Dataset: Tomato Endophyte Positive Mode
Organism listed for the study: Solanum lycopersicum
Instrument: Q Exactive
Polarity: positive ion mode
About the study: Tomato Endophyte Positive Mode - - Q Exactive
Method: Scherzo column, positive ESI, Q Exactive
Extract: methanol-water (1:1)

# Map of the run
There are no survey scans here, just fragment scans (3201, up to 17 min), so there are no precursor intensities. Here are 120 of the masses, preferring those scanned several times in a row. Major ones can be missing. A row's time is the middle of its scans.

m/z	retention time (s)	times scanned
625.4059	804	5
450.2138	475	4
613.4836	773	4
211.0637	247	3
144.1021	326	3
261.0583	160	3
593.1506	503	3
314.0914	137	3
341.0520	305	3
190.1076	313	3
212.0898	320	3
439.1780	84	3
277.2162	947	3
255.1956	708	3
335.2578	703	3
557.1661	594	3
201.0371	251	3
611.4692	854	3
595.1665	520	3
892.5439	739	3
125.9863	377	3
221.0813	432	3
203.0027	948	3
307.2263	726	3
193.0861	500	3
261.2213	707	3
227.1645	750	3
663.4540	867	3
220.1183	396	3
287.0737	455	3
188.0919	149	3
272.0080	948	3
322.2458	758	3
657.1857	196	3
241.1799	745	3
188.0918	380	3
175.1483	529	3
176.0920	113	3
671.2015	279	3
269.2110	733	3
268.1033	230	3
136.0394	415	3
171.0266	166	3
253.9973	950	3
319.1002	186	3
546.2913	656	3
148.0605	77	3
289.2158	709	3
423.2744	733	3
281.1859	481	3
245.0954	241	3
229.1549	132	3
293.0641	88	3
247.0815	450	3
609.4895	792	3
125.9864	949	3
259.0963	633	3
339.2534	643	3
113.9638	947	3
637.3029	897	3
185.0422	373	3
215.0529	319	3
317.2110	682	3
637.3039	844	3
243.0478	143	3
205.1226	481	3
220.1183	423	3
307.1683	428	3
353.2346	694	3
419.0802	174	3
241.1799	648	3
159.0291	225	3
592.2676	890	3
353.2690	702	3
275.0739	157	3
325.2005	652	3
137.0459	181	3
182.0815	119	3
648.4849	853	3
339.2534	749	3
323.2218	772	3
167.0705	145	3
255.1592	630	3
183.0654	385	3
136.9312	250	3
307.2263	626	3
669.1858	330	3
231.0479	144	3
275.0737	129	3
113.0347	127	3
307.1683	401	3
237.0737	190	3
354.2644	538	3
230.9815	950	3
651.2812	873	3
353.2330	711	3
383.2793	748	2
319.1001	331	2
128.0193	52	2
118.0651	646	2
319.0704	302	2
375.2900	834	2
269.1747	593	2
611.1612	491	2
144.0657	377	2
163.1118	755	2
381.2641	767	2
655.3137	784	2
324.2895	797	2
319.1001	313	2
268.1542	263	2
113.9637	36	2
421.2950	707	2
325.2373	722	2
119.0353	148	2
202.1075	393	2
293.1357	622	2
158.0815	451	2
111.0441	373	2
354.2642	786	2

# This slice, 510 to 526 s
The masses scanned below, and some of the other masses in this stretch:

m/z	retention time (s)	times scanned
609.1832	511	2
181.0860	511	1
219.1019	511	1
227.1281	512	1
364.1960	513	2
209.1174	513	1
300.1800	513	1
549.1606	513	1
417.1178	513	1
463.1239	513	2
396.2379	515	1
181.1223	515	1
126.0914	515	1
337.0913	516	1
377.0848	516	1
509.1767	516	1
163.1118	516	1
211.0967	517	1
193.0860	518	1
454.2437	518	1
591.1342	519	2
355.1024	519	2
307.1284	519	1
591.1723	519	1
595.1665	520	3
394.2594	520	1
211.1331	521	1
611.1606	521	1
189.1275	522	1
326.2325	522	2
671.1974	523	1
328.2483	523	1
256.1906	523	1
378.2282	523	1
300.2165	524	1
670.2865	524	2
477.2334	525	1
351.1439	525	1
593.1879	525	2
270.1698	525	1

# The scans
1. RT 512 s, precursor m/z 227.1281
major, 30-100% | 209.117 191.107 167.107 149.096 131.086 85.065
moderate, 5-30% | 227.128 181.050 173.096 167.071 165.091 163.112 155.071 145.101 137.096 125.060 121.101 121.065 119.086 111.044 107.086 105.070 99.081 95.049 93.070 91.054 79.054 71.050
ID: Likely 12-hydroxyjasmonic acid, O=C(O)CC1CCC(=O)C1CC=CCCO (C12H18O4, [M+H]+).
Peak formulas, by exact mass: 227.128 = C12H19O4+ (precursor) | 209.117 = C12H17O3+ | 191.107 = C12H15O2+ | 173.096 = C12H13O+ | 167.107 = C10H15O2+ from *C1CCC(=O)C1CC=CCCO | 167.071 = C9H11O3+ | 165.091 = C10H13O2+ | 163.112 = C11H15O+ | 155.071 = C8H11O3+ from *CC1C(=O)CCC1CC(=O)O | 149.096 = C10H13O+ | 145.101 = C11H13+ | 137.096 = C9H13O+ | 131.086 = C10H11+ | 125.060 = C7H9O2+ | 121.065 = C8H9O+ | 119.086 = C9H11+ | 111.044 = C6H7O2+ | 107.086 = C8H11+ | 105.070 = C8H9+ | 99.081 = C6H11O+ | 95.049 = C6H7O+ | 93.070 = C7H9+ | 91.054 = C7H7+ | 85.065 = C5H9O+ from *CC=CCCO | 79.054 = C6H7+ | 71.050 = C4H7O+ from *C=CCCO
Possible structures for C12H18O4 [M+H]+ (probability): 12-hydroxyjasmonic acid, O=C(O)CC1CCC(=O)C1CC=CCCO: 0.87 | 5-[2-(5-acetyloxolan-2-yl)ethyl]oxolan-2-one, CC(=O)C1CCC(CCC2CCC(=O)O2)O1: 0.03 | none of these: 0.10

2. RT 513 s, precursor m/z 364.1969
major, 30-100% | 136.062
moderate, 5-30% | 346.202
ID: Tentative composition C17H26N5O4+.
Peak formulas, by exact mass: 136.062 = C5H6N5+

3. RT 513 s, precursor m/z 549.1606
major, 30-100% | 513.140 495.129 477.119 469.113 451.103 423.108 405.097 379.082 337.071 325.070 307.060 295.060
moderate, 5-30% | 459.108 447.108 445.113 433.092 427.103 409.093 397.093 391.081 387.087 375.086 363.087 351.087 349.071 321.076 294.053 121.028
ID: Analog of Isoviolanthin (CC1OC(c2c(O)c(C3OC(CO)C(O)C(O)C3O)c3oc(-c4ccc(O)cc4)cc(=O)c3c2O)C(O)C(O)C1O); mass difference -30.0106, -CH2O. Ion C26H29O13+, neutral C26H28O13. The link is tentative.
Peak formulas, by exact mass: 513.140 = C26H25O11+ | 495.129 = C26H23O10+ | 477.119 = C26H21O9+ | 469.113 = C24H21O10+ | 459.108 = C26H19O8+ | 451.103 = C24H19O9+ | 447.108 = C25H19O8+ | 445.113 = C22H21O10+ | 433.092 = C24H17O8+ | 427.103 = C22H19O9+ | 423.108 = C23H19O8+ | 405.097 = C23H17O7+ | 397.093 = C21H17O8+ | 387.087 = C23H15O6+ | 351.087 = C20H15O6+ | 337.071 = C19H13O6+ | 325.070 = C18H13O6+ | 321.076 = C19H13O5+ | 307.060 = C18H11O5+ | 295.060 = C17H11O5+ | 294.053 = C17H10O5+• | 121.028 = C7H5O2+

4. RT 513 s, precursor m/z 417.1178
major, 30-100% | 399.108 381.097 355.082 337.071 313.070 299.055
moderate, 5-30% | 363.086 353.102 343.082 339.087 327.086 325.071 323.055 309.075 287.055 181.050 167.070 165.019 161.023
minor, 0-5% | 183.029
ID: Composition C21H21O9+; not identified further. Class: Flavonoids.
Peak formulas, by exact mass: 399.108 = C21H19O8+ | 381.097 = C21H17O7+ | 363.086 = C21H15O6+ | 355.082 = C19H15O7+ | 353.102 = C20H17O6+ | 343.082 = C18H15O7+ | 339.087 = C19H15O6+ | 337.071 = C19H13O6+ | 327.086 = C18H15O6+ | 325.071 = C18H13O6+ | 323.055 = C18H11O6+ | 313.070 = C17H13O6+ | 309.075 = C18H13O5+ | 299.055 = C16H11O6+ | 287.055 = C15H11O6+ | 183.029 = C8H7O5+ | 181.050 = C9H9O4+ | 167.070 = C9H11O3+ | 165.019 = C8H5O4+ | 161.023 = C9H5O3+

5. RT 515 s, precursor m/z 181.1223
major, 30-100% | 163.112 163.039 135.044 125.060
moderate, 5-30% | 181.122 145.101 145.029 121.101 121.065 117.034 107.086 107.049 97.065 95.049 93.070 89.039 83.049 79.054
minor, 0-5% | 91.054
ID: Composition C11H17O2+; not identified further.

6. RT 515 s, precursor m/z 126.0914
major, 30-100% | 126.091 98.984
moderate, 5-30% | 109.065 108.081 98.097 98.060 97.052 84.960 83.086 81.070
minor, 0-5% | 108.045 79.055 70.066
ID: Likely formula C7H11NO ([M+H]+, ion C7H12NO+).

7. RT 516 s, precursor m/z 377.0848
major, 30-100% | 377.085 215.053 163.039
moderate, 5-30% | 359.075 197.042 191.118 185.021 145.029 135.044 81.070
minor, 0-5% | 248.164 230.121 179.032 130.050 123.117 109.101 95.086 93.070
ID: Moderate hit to Chlorogenic Acid, O=C(C=Cc1ccc(O)c(O)c1)OC1CC(O)(C(=O)O)CC(O)C1O; C16H18O9 as [M+Na]+. The formula is firmer than the structure. The spectrum does not separate it from Cryptochlorogenic acid (O=C(C=Cc1ccc(O)c(O)c1)OC1C(O)CC(O)(C(=O)O)CC1O).
Peak formulas, by exact mass: 377.085 = C16H18NaO9+ (precursor) | 359.075 = C16H16NaO8+ | 215.053 = C7H12NaO6+ | 197.042 = C7H10NaO5+ | 185.021 = C9H6NaO3+ | 179.032 = C7H8NaO4+ | 163.039 = C9H7O3+

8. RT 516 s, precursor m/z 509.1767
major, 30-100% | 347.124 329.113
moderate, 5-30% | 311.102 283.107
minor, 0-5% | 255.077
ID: Likely formula C23H28N2O11 ([M+H]+, ion C23H29N2O11+).
Peak formulas, by exact mass: 347.124 = C17H19N2O6+ | 329.113 = C17H17N2O5+ | 311.102 = C17H15N2O4+ | 283.107 = C16H15N2O3+ | 255.077 = C14H11N2O3+

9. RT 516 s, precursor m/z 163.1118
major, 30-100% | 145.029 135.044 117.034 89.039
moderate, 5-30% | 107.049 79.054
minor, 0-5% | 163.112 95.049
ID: Composition C11H15O+; not identified further. Some main peaks are unassigned, so the spectrum may be mixed.

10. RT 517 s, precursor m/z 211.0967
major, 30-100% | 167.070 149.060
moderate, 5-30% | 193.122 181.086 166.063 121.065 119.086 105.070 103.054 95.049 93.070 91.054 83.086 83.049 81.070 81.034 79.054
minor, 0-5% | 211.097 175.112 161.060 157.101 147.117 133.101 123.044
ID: Composition C11H15O4+; not identified further. This scan alone may not settle the call.
Peak formulas, by exact mass: 211.097 = C11H15O4+ (precursor) | 181.086 = C10H13O3+ | 167.070 = C9H11O3+ | 161.060 = C10H9O2+ | 149.060 = C9H9O2+ | 133.101 = C10H13+ | 123.044 = C7H7O2+ | 121.065 = C8H9O+ | 119.086 = C9H11+ | 105.070 = C8H9+ | 103.054 = C8H7+ | 95.049 = C6H7O+ | 93.070 = C7H9+ | 91.054 = C7H7+ | 83.086 = C6H11+ | 83.049 = C5H7O+ | 81.070 = C6H9+ | 81.034 = C5H5O+ | 79.054 = C6H7+

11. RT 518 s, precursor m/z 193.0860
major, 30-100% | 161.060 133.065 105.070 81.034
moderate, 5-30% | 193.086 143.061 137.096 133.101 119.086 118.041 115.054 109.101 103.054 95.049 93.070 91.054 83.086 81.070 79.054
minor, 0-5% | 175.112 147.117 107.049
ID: Composition C11H13O3+; not identified further. Possibly formed in the source.
Peak formulas, by exact mass: 193.086 = C11H13O3+ (precursor) | 161.060 = C10H9O2+ | 137.096 = C9H13O+ | 133.065 = C9H9O+ | 119.086 = C9H11+ | 115.054 = C9H7+ | 109.101 = C8H13+ | 107.049 = C7H7O+ | 105.070 = C8H9+ | 103.054 = C8H7+ | 95.049 = C6H7O+ | 93.070 = C7H9+ | 91.054 = C7H7+ | 81.070 = C6H9+ | 81.034 = C5H5O+ | 79.054 = C6H7+

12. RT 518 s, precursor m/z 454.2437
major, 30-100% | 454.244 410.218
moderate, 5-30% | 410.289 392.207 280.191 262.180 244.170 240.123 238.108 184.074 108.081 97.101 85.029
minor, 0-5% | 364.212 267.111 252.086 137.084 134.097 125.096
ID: Composition C23H36NO8+; not identified further.
Peak formulas, by exact mass: 454.244 = C23H36NO8+ (precursor) | 410.218 = C21H32NO7+ | 392.207 = C21H30NO6+ | 364.212 = C20H30NO5+ | 280.191 = C16H26NO3+ | 262.180 = C16H24NO2+ | 252.086 = C12H14NO5+ | 244.170 = C16H22NO+ | 240.123 = C12H18NO4+ | 238.108 = C12H16NO4+ | 134.097 = C9H12N+ | 125.096 = C8H13O+ | 108.081 = C7H10N+ | 97.101 = C7H13+ | 85.029 = C4H5O2+

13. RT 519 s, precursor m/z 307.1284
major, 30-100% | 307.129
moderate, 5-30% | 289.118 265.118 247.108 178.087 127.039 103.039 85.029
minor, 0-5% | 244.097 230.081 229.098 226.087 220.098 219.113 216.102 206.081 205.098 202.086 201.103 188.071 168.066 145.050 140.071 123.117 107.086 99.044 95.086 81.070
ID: Composition C15H19N2O5+; not identified further.
Peak formulas, by exact mass: 307.129 = C15H19N2O5+ (precursor) | 289.118 = C15H17N2O4+ | 265.118 = C13H17N2O4+ | 247.108 = C13H15N2O3+ | 244.097 = C14H14NO3+ | 230.081 = C13H12NO3+ | 229.098 = C13H13N2O2+ | 226.087 = C14H12NO2+ | 220.098 = C12H14NO3+ | 219.113 = C12H15N2O2+ | 216.102 = C13H14NO2+ | 206.081 = C11H12NO3+ | 205.098 = C11H13N2O2+ | 202.086 = C12H12NO2+ | 201.103 = C12H13N2O+ | 188.071 = C11H10NO2+ | 178.087 = C10H12NO2+ | 168.066 = C8H10NO3+ | 145.050 = C6H9O4+ | 140.071 = C7H10NO2+ | 127.039 = C6H7O3+ | 123.117 = C9H15+ | 107.086 = C8H11+ | 103.039 = C4H7O3+ | 99.044 = C5H7O2+ | 95.086 = C7H11+ | 85.029 = C4H5O2+ | 81.070 = C6H9+

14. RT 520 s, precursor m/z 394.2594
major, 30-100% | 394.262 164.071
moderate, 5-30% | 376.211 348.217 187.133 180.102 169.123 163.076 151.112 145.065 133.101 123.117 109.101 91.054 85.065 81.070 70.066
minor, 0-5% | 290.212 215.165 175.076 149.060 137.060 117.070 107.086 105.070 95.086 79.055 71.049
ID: Precursor loses C2H6O to 348.217. Ranked ion formulas (unconfirmed): C22H36NO5+ 0.85. If C22H36NO5+: assigned product ions: 348.217 C20H30NO4+, 290.212 C18H28NO2+, 215.165 C12H23O3+, 187.133 C10H19O3+, 180.102 C10H14NO2+, 175.076 C11H11O2+, 169.123 C10H17O2+, 164.071 C9H10NO2+, 163.076 C10H11O2+, 151.112 C10H15O+, 149.060 C9H9O2+, 145.065 C10H9O+, 137.060 C8H9O2+, 133.101 C10H13+, 123.117 C9H15+, 117.070 C9H9+, 109.101 C8H13+, 107.086 C8H11+, 105.070 C8H9+, 95.086 C7H11+, 91.054 C7H7+, 85.065 C5H9O+, 81.070 C6H9+, 79.055 C6H7+, 71.049 C4H7O+.

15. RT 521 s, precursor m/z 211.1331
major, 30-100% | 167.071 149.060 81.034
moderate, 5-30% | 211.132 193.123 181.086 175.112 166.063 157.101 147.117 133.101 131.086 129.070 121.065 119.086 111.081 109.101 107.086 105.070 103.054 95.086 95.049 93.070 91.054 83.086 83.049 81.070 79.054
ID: Composition C12H19O3+; not identified further.
Peak formulas, by exact mass: 211.132 = C12H19O3+ (precursor) | 193.123 = C12H17O2+ | 181.086 = C10H13O3+ | 175.112 = C12H15O+ | 167.071 = C9H11O3+ | 157.101 = C12H13+ | 149.060 = C9H9O2+ | 147.117 = C11H15+ | 133.101 = C10H13+ | 131.086 = C10H11+ | 129.070 = C10H9+ | 121.065 = C8H9O+ | 119.086 = C9H11+ | 111.081 = C7H11O+ | 109.101 = C8H13+ | 107.086 = C8H11+ | 105.070 = C8H9+ | 103.054 = C8H7+ | 95.086 = C7H11+ | 95.049 = C6H7O+ | 93.070 = C7H9+ | 91.054 = C7H7+ | 83.086 = C6H11+ | 83.049 = C5H7O+ | 81.070 = C6H9+ | 81.034 = C5H5O+ | 79.054 = C6H7+

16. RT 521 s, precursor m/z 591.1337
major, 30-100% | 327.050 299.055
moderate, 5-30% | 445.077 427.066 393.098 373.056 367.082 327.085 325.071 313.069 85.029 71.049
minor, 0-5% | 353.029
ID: Likely formula C27H26O15 ([M+H]+, ion C27H27O15+).
Peak formulas, by exact mass: 445.077 = C21H17O11+ | 427.066 = C21H15O10+ | 393.098 = C22H17O7+ | 373.056 = C18H13O9+ | 367.082 = C20H15O7+ | 327.085 = C18H15O6+ | 327.050 = C17H11O7+ | 325.071 = C18H13O6+ | 299.055 = C16H11O6+ | 85.029 = C4H5O2+ | 71.049 = C4H7O+

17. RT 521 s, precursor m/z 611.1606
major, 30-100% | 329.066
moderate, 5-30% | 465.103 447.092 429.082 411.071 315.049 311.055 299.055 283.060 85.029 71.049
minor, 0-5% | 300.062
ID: Composition C27H31O16+; not identified further. Class: Flavonoids.
Peak formulas, by exact mass: 465.103 = C21H21O12+ | 447.092 = C21H19O11+ | 429.082 = C21H17O10+ | 329.066 = C17H13O7+ | 315.049 = C16H11O7+ | 311.055 = C17H11O6+ | 299.055 = C16H11O6+ | 283.060 = C16H11O5+ | 85.029 = C4H5O2+ | 71.049 = C4H7O+

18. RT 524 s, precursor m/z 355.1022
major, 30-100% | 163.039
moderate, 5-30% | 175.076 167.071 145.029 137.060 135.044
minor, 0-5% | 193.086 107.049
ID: Comes out with scan 7, and the two masses fit one molecule, C16H18O9, as [M+Na]+ there and [M+H]+ here. C16H18O9, [M+H]+: Chlorogenic Acid or an isomer (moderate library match). O=C(C=Cc1ccc(O)c(O)c1)OC1CC(O)(C(=O)O)CC(O)C1O The spectrum does not separate it from Cryptochlorogenic acid (O=C(C=Cc1ccc(O)c(O)c1)OC1C(O)CC(O)(C(=O)O)CC1O).
Peak formulas, by exact mass: 163.039 = C9H7O3+ | 145.029 = C9H5O2+ | 135.044 = C8H7O2+ | 107.049 = C7H7O+

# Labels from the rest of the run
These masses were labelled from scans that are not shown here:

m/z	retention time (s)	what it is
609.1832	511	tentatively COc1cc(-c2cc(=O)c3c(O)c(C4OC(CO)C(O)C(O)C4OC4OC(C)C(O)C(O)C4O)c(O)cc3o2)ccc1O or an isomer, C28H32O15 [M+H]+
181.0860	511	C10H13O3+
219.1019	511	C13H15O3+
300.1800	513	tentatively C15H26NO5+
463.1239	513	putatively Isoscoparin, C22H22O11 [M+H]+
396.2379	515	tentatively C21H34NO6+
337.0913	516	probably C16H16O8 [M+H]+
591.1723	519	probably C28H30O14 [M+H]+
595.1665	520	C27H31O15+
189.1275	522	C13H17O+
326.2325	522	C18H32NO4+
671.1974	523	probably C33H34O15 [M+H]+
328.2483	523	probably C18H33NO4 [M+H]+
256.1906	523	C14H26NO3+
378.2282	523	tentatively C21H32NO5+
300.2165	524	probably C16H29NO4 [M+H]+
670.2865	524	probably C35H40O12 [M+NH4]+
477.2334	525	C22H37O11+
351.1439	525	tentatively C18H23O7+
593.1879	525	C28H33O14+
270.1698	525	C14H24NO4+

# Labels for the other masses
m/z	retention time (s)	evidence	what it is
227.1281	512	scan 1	likely 12-hydroxyjasmonic acid, C12H18O4 [M+H]+
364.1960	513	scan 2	tentatively C17H26N5O4+
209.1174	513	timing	probably [M+H-H2O]+ of the molecule that gives 227.1281 (likely 12-hydroxyjasmonic acid)
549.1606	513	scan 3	C26H29O13+
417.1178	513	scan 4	C21H21O9+
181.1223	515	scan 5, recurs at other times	probably C11H17O2+ (perhaps background, or a peak's tail)
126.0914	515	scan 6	probably C7H11NO [M+H]+
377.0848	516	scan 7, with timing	probably [M+Na]+ of the molecule that gives 355.1024 (tentatively Chlorogenic Acid or an isomer)
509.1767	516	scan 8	probably C23H28N2O11 [M+H]+
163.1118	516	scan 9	probably C11H15O+ (the spectrum may be mixed)
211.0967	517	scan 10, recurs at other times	probably C11H15O4+ (perhaps background, or a peak's tail)
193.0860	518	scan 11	C11H13O3+
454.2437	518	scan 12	C23H36NO8+
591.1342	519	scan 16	probably C27H26O15 [M+H]+
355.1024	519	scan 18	tentatively Chlorogenic Acid or an isomer, C16H18O9 [M+H]+
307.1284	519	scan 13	C15H19N2O5+
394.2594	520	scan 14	unknown
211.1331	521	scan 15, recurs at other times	C12H19O3+ (perhaps background, or a peak's tail)
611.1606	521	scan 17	C27H31O16+

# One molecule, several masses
- At 512 s, 2 masses probably come from one molecule, likely 12-hydroxyjasmonic acid (C12H18O4): 227.1281 [M+H]+ and 209.1174 [M+H-H2O]+.
- At 519 s, 2 masses probably come from one molecule, tentatively Chlorogenic Acid or an isomer (C16H18O9): 355.1024 [M+H]+ and 377.0848 [M+Na]+.